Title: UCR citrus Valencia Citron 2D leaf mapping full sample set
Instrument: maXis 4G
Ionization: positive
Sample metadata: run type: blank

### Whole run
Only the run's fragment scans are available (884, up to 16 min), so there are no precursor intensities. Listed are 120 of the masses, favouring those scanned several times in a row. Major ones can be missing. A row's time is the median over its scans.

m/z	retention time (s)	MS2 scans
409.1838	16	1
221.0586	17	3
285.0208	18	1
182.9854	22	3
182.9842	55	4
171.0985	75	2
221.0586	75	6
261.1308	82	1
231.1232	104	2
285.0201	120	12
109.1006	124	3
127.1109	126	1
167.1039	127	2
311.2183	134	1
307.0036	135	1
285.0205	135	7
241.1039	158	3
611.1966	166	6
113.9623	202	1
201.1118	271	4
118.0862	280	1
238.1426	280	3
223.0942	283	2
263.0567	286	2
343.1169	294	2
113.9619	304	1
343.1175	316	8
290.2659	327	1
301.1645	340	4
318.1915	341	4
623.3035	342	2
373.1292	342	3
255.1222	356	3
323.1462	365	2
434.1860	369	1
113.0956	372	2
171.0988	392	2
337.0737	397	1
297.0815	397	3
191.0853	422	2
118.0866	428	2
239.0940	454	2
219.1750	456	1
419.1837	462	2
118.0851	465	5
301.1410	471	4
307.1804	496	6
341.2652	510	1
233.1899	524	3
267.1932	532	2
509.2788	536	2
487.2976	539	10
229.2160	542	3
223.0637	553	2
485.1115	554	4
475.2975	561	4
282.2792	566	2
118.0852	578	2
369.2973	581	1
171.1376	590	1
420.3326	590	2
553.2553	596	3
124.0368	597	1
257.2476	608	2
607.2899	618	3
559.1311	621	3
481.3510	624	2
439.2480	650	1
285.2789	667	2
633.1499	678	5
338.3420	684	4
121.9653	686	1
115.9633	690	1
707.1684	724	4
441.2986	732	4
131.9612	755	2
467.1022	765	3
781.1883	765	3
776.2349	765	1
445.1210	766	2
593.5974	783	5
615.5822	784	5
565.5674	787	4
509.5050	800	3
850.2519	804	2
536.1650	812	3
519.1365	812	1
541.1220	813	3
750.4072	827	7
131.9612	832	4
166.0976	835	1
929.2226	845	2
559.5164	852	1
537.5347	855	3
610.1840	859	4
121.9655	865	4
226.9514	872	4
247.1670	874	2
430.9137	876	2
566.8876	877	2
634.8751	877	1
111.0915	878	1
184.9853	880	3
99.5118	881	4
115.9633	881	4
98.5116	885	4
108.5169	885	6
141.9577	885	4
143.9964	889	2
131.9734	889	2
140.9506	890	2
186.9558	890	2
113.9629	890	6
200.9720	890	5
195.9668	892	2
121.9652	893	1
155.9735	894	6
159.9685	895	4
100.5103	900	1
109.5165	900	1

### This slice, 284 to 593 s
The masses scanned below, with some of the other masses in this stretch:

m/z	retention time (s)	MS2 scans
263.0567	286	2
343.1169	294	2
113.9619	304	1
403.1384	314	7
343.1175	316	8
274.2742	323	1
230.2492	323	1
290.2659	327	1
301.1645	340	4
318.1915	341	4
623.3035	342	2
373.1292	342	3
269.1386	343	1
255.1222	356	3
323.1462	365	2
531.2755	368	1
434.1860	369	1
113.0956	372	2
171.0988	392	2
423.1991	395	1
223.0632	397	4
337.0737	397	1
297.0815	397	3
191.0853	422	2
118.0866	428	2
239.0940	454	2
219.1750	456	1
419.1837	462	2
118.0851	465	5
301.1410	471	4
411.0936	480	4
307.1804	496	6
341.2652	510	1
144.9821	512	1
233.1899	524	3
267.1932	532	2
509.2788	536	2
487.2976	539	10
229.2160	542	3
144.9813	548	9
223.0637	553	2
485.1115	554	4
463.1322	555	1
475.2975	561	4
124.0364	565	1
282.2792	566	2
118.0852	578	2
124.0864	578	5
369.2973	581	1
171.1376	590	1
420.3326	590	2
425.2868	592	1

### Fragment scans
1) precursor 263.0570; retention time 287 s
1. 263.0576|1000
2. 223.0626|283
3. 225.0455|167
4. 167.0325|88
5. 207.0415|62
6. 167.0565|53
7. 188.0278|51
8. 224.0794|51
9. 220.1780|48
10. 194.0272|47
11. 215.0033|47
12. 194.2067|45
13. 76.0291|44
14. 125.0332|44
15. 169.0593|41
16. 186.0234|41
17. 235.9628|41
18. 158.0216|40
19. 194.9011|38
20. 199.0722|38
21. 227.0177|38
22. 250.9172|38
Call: Reads as siloxane background ion. This scan alone may not settle the call. Estimated probability 0.93.

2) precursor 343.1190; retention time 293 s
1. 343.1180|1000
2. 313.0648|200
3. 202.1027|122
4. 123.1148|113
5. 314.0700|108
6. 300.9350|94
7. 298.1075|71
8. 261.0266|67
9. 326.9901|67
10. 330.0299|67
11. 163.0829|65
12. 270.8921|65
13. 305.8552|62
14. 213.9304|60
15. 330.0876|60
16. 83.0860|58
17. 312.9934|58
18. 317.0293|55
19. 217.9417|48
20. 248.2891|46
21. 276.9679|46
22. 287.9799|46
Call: Ion formula C19H19O6+; adduct and structure open. This scan alone may not settle the call.

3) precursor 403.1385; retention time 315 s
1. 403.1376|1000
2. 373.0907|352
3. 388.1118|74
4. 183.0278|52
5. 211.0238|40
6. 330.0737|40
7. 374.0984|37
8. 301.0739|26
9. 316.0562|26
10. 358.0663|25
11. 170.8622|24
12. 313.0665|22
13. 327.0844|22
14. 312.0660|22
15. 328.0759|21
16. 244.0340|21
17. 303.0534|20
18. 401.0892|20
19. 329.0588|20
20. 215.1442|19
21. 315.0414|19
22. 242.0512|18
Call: [M+H]+ of C21H22O8; a weak lead is Nobiletin, COc1ccc(-c2cc(=O)c3c(OC)c(OC)c(OC)c(OC)c3o2)cc1OC or something close to it. Estimated probability 0.68. Class: Flavonoids.
Possible structures for C21H22O8 [M+H]+ (probability):
- 26% Nobiletin, COc1ccc(-c2cc(=O)c3c(OC)c(OC)c(OC)c(OC)c3o2)cc1OC
- 8% COc1ccc(OC)c(-c2cc(=O)c3c(OC)c(OC)c(OC)c(OC)c3o2)c1
- 4% Hexamethylquercetagetin, COc1ccc(-c2oc3cc(OC)c(OC)c(OC)c3c(=O)c2OC)cc1OC
- 62% other
Peak assignments:
- m/z 403.1376 C21H23O8+ precursor
- m/z 373.0907 C19H17O8+ (C2H6 lost)
- m/z 327.0844 C18H15O6+ (C3H8O2 lost)
- m/z 215.1442 C15H19O+
- m/z 211.0238 C9H7O6+
- m/z 183.0278 C8H7O5+

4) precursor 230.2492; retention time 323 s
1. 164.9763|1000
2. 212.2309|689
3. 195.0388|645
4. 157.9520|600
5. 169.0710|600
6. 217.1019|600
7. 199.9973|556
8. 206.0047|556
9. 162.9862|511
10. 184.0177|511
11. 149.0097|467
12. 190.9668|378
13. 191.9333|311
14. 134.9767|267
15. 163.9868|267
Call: Tentative composition C14H32NO+. This scan alone may not settle the call.

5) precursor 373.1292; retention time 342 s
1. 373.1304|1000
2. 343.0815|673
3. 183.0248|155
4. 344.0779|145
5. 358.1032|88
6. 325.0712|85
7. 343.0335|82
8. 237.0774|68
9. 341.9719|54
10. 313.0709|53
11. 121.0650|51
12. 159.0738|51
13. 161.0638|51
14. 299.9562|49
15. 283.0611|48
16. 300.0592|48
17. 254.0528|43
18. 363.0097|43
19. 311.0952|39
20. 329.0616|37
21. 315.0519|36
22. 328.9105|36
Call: [M+H]+ of C20H20O7; a weak lead is Tangeritin, COc1ccc(-c2cc(=O)c3c(OC)c(OC)c(OC)c(OC)c3o2)cc1 or something close to it. Estimated probability 0.56. Class: Flavonoids.
Possible structures for C20H20O7 [M+H]+ (probability):
- 26% Tangeritin, COc1ccc(-c2cc(=O)c3c(OC)c(OC)c(OC)c(OC)c3o2)cc1
- 4% Auranetin, COc1ccc(-c2oc3c(OC)c(OC)c(OC)cc3c(=O)c2OC)cc1
- 70% other
Peak assignments:
- m/z 373.1304 C20H21O7+ precursor
- m/z 343.0815 C18H15O7+ (C2H6 lost)
- m/z 325.0712 C18H13O6+
- m/z 313.0709 C17H13O6+ (C3H8O lost)
- m/z 283.0611 C16H11O5+ (C4H10O2 lost)
- m/z 121.0650 C8H9O+

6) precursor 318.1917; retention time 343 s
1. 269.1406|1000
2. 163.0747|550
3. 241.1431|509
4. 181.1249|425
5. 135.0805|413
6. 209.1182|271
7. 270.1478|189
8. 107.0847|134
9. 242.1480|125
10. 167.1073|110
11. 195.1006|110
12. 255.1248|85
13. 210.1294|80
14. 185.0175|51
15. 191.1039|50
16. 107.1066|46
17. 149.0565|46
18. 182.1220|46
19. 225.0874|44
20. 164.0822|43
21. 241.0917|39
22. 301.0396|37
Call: Ion C15H28NO6+, likely [M+NH4]+ of C15H24O6; structure open. This scan alone may not settle the call. Estimated probability 0.92.
Peak assignments:
- m/z 241.1431 C13H21O4+ (C2H7NO2 lost)
- m/z 209.1182 C12H17O3+
- m/z 167.1073 C10H15O2+
- m/z 163.0747 C10H11O2+
- m/z 135.0805 C9H11O+
- m/z 107.0847 C8H11+

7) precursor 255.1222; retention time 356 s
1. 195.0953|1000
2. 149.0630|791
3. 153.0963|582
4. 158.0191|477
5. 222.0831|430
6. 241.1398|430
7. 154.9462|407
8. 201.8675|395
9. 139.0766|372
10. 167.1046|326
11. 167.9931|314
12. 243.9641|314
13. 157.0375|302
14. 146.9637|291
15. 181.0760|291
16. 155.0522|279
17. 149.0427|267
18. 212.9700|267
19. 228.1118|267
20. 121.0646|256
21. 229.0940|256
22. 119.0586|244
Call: Tentative composition C13H19O5+. This scan alone may not settle the call. Much of the strong signal is not assigned to this ion.

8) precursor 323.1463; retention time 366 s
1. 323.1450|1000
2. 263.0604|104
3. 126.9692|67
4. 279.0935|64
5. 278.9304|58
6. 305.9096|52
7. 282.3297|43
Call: Tentative composition C15H24NaO6+. This ion alone may not settle the call.

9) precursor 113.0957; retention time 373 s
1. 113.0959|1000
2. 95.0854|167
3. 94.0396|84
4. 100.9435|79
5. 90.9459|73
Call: Ion C7H13O+, likely [M+H]+ of C7H12O; structure open.

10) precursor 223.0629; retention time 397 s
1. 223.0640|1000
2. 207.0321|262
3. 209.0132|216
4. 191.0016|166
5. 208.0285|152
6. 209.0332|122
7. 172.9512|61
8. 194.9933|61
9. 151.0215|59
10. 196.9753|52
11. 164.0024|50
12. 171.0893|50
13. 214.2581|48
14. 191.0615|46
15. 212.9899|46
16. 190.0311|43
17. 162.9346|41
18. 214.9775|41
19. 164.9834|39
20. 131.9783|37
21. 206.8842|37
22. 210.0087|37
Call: Reads as siloxane background ion. This scan alone may not settle the call. Estimated probability 0.93.

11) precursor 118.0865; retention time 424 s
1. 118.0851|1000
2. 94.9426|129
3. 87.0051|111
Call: Tentative composition C5H12NO2+. This scan alone may not settle the call.

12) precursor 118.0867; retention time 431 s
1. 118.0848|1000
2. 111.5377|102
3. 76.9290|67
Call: Ion formula C5H12NO2+; adduct and structure open. This scan alone may not settle the call.

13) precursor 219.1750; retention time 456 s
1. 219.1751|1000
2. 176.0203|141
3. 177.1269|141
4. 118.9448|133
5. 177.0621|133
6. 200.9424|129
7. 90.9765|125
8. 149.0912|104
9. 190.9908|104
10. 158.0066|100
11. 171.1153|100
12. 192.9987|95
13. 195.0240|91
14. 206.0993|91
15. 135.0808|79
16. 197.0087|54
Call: Tentative composition C15H23O+. This scan alone may not settle the call.

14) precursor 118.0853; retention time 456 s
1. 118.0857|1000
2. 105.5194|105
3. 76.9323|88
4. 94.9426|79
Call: Tentative composition C5H12NO2+. This scan alone may not settle the call.

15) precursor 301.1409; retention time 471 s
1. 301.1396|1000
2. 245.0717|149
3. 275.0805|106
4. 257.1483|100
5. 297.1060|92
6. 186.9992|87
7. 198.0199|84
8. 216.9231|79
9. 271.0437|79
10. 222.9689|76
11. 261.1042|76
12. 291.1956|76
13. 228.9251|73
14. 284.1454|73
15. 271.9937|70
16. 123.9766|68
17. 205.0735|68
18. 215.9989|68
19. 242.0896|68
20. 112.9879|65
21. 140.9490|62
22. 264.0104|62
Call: Tentative composition C16H22NaO4+.

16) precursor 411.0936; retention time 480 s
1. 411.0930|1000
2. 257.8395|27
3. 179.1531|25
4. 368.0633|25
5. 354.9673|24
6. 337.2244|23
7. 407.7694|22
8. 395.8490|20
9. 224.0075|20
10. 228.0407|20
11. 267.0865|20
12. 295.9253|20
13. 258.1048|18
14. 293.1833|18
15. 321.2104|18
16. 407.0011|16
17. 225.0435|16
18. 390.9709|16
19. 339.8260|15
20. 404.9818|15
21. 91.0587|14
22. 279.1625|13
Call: Tentative composition C22H16N2NaO5+. This scan alone may not settle the call.

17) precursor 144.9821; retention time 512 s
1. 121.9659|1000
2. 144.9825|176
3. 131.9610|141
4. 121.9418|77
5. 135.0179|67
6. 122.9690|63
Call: Tentative composition C2H7ClO3P+. Much of the strong signal is not assigned to this ion.

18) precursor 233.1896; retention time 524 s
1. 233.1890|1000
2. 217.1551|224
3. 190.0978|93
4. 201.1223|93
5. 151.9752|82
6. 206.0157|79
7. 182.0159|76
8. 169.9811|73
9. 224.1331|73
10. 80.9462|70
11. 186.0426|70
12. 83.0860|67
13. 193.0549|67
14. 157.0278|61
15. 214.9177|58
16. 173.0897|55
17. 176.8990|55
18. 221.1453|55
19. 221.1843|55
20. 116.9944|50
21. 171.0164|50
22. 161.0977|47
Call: Tentative composition C16H25O+. This scan alone may not settle the call.

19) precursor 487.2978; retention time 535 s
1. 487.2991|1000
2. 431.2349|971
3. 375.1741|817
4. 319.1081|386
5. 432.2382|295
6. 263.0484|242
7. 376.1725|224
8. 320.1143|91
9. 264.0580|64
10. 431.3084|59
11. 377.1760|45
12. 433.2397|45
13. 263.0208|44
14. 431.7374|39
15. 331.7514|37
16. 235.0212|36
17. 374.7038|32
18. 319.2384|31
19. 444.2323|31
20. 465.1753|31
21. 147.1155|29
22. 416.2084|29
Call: Tentatively CC(C)(C)c1cc2c(c(C(C)(C)C)c1)OP(=O)(O)Oc1c(cc(C(C)(C)C)cc1C(C)(C)C)C2 (C29H43O4P, [M+H]+). Estimated probability 0.54. Class: Organic phosphoric acids and derivatives.
Possible structures for C29H43O4P [M+H]+ (probability):
- 54% CC(C)(C)c1cc2c(c(C(C)(C)C)c1)OP(=O)(O)Oc1c(cc(C(C)(C)C)cc1C(C)(C)C)C2
- 3% COP1(=O)Oc2c(cc(C(C)(C)C)cc2C(C)(C)C)-c2cc(C(C)(C)C)cc(C(C)(C)C)c2O1
- 3% CC(C)(C)c1cc(C(C)(C)C)c2cc1Cc1cc(c(C(C)(C)C)cc1C(C)(C)C)OP(=O)(O)O2
- 40% other
Peak assignments:
- m/z 487.2991 C29H44O4P+ precursor
- m/z 431.2349 C25H36O4P+ (C4H8 lost)
- m/z 375.1741 C21H28O4P+
- m/z 319.1081 C17H20O4P+

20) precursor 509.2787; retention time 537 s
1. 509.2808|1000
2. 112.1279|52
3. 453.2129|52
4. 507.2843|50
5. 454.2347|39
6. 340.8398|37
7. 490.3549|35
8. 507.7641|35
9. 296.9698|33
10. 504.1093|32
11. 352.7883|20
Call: Comes out with scan 19, and together they fit one molecule, C29H43O4P, as [M+H]+ there and [M+Na]+ here. That would make the ion C29H43NaO4P+.

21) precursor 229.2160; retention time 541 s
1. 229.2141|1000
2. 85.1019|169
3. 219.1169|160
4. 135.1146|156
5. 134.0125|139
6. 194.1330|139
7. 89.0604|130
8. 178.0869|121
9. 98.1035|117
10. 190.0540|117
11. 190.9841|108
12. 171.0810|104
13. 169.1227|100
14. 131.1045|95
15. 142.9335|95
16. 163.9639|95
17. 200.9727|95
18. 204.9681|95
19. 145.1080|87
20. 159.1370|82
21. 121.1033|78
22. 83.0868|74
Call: Tentative composition C14H29O2+.

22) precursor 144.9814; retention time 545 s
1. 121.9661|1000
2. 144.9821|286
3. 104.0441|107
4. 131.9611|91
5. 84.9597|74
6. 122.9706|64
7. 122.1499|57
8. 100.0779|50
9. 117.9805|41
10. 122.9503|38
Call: Reads as inorganic or metal-containing ion. Estimated probability 0.80.

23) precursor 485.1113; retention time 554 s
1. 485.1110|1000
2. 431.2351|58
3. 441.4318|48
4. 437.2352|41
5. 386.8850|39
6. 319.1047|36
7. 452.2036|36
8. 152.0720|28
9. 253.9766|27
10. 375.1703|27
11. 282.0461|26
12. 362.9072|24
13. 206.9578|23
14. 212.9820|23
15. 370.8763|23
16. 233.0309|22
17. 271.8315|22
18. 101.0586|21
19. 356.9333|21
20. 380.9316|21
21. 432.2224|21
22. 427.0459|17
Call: Tentative composition C23H21F3N2NaO3S+. This ion alone may not settle the call.

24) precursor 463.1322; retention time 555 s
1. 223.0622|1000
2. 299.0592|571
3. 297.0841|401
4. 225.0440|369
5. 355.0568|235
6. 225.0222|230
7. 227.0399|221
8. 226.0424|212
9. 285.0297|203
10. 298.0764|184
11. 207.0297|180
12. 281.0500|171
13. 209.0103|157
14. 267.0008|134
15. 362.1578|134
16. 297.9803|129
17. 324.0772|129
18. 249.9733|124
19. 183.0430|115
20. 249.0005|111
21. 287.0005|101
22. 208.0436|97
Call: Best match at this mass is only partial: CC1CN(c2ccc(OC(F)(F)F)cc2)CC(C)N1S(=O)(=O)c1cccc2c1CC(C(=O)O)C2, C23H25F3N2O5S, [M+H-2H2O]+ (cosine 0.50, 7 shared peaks).

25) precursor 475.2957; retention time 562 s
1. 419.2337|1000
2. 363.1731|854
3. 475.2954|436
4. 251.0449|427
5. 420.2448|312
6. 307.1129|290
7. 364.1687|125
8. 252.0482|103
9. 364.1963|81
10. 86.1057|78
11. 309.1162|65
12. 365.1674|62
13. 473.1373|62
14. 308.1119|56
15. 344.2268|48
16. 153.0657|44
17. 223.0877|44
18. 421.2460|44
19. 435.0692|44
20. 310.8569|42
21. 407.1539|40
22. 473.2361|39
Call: Tentatively bis(2,4-ditert-butylphenyl) hydrogen phosphate, CC(C)(C)c1ccc(OP(=O)(O)Oc2ccc(C(C)(C)C)cc2C(C)(C)C)c(C(C)(C)C)c1 (C28H43O4P, [M+H]+). This scan alone may not settle the call. Estimated probability 0.53.
Possible structures for C28H43O4P [M+H]+ (probability):
- 53% bis(2,4-ditert-butylphenyl) hydrogen phosphate, CC(C)(C)c1ccc(OP(=O)(O)Oc2ccc(C(C)(C)C)cc2C(C)(C)C)c(C(C)(C)C)c1
- 3% bis(3,5-ditert-butylphenyl) hydrogen phosphate, CC(C)(C)c1cc(OP(=O)(O)Oc2cc(C(C)(C)C)cc(C(C)(C)C)c2)cc(C(C)(C)C)c1
- 44% other
Peak assignments:
- m/z 475.2954 C28H44O4P+ precursor
- m/z 419.2337 C24H36O4P+ (C4H8 lost)
- m/z 363.1731 C20H28O4P+
- m/z 251.0449 C12H12O4P+
- m/z 153.0657 C5H14O3P+

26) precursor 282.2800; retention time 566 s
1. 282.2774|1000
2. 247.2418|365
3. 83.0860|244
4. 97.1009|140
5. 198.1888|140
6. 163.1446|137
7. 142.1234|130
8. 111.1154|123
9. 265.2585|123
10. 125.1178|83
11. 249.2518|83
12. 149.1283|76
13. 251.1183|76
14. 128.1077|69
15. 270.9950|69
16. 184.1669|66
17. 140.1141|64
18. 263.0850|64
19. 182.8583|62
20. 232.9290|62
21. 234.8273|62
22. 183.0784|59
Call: Ion C18H36NO+, likely [M+H]+ of C18H35NO; structure open.

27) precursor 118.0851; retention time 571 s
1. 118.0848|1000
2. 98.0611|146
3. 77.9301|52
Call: Tentative composition C5H12NO2+. This scan alone may not settle the call.

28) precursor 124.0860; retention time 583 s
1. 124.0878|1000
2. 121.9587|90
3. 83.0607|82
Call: Ion formula C6H10N3+; adduct and structure open. This scan alone may not settle the call.

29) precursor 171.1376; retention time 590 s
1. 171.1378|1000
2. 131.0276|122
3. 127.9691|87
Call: Tentative composition C10H19O2+. Possibly formed in the source.

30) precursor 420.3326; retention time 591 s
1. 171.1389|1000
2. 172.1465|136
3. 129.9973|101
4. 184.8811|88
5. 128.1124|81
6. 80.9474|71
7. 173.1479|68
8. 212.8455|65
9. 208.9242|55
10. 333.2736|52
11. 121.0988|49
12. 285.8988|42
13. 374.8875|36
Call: Tentative composition C22H46NO6+. This ion alone may not settle the call. Estimated probability 0.76.
Peak assignments:
- m/z 171.1389 C10H19O2+

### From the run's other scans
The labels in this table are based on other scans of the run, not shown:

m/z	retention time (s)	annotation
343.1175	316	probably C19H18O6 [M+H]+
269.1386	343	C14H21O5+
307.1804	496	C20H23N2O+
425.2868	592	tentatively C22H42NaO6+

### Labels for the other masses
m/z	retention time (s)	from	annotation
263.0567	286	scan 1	probably a siloxane background ion
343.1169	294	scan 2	probably C19H19O6+
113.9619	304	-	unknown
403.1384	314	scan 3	tentatively Nobiletin or an isomer, C21H22O8 [M+H]+
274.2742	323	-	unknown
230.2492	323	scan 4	tentatively C14H32NO+
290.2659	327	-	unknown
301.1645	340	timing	probably [M+H]+ of the molecule that gives 318.1915 (C15H24O6)
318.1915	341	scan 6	probably C15H24O6 [M+NH4]+
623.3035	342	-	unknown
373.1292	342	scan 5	tentatively Tangeritin or an isomer, C20H20O7 [M+H]+
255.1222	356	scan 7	tentatively C13H19O5+ (the spectrum may be mixed)
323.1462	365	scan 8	tentatively C15H24NaO6+
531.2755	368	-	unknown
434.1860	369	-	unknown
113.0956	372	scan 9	probably C7H12O [M+H]+
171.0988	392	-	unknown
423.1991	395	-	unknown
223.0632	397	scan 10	probably a siloxane background ion
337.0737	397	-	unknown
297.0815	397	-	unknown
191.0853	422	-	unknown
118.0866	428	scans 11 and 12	tentatively C5H12NO2+
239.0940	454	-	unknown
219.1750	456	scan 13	tentatively C15H23O+
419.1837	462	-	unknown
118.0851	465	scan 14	tentatively C5H12NO2+
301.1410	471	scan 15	tentatively C16H22NaO4+
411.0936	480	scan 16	tentatively C22H16N2NaO5+
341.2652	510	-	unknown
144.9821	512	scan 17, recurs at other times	tentatively C2H7ClO3P+ (the spectrum may be mixed) (perhaps background, or a peak's tail)
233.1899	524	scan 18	tentatively C16H25O+
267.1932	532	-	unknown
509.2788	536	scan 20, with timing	probably [M+Na]+ of the molecule that gives 487.2976 (C29H43O4P), usually a lab contaminant
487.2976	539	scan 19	tentatively CC(C)(C)c1cc2c(c(C(C)(C)C)c1)OP(=O)(O)Oc1c(cc(C(C)(C)C)cc1C(C)(C)C)C2, C29H43O4P [M+H]+, usually a lab contaminant
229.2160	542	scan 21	tentatively C14H29O2+
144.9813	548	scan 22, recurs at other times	probably an inorganic or metal-containing ion (perhaps background, or a peak's tail)
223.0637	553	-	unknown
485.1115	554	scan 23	tentatively C23H21F3N2NaO3S+
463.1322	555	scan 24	unknown
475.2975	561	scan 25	tentatively bis(2,4-ditert-butylphenyl) hydrogen phosphate, C28H43O4P [M+H]+, usually a lab contaminant
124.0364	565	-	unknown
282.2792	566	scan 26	probably C18H35NO [M+H]+
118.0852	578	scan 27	tentatively C5H12NO2+
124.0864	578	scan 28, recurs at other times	probably C6H10N3+ (perhaps background, or a peak's tail)
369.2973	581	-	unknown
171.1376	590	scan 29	tentatively C10H19O2+
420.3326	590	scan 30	tentatively C22H46NO6+

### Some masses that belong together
- At 341 s, 2 masses probably come from one molecule, C15H24O6: 318.1915 [M+NH4]+ and 301.1645 [M+H]+.
- At 539 s, 2 masses probably come from one molecule, tentatively CC(C)(C)c1cc2c(c(C(C)(C)C)c1)OP(=O)(O)Oc1c(cc(C(C)(C)C)cc1C(C)(C)C)C2 (C29H43O4P), usually a lab contaminant: 487.2976 [M+H]+ and 509.2788 [M+Na]+.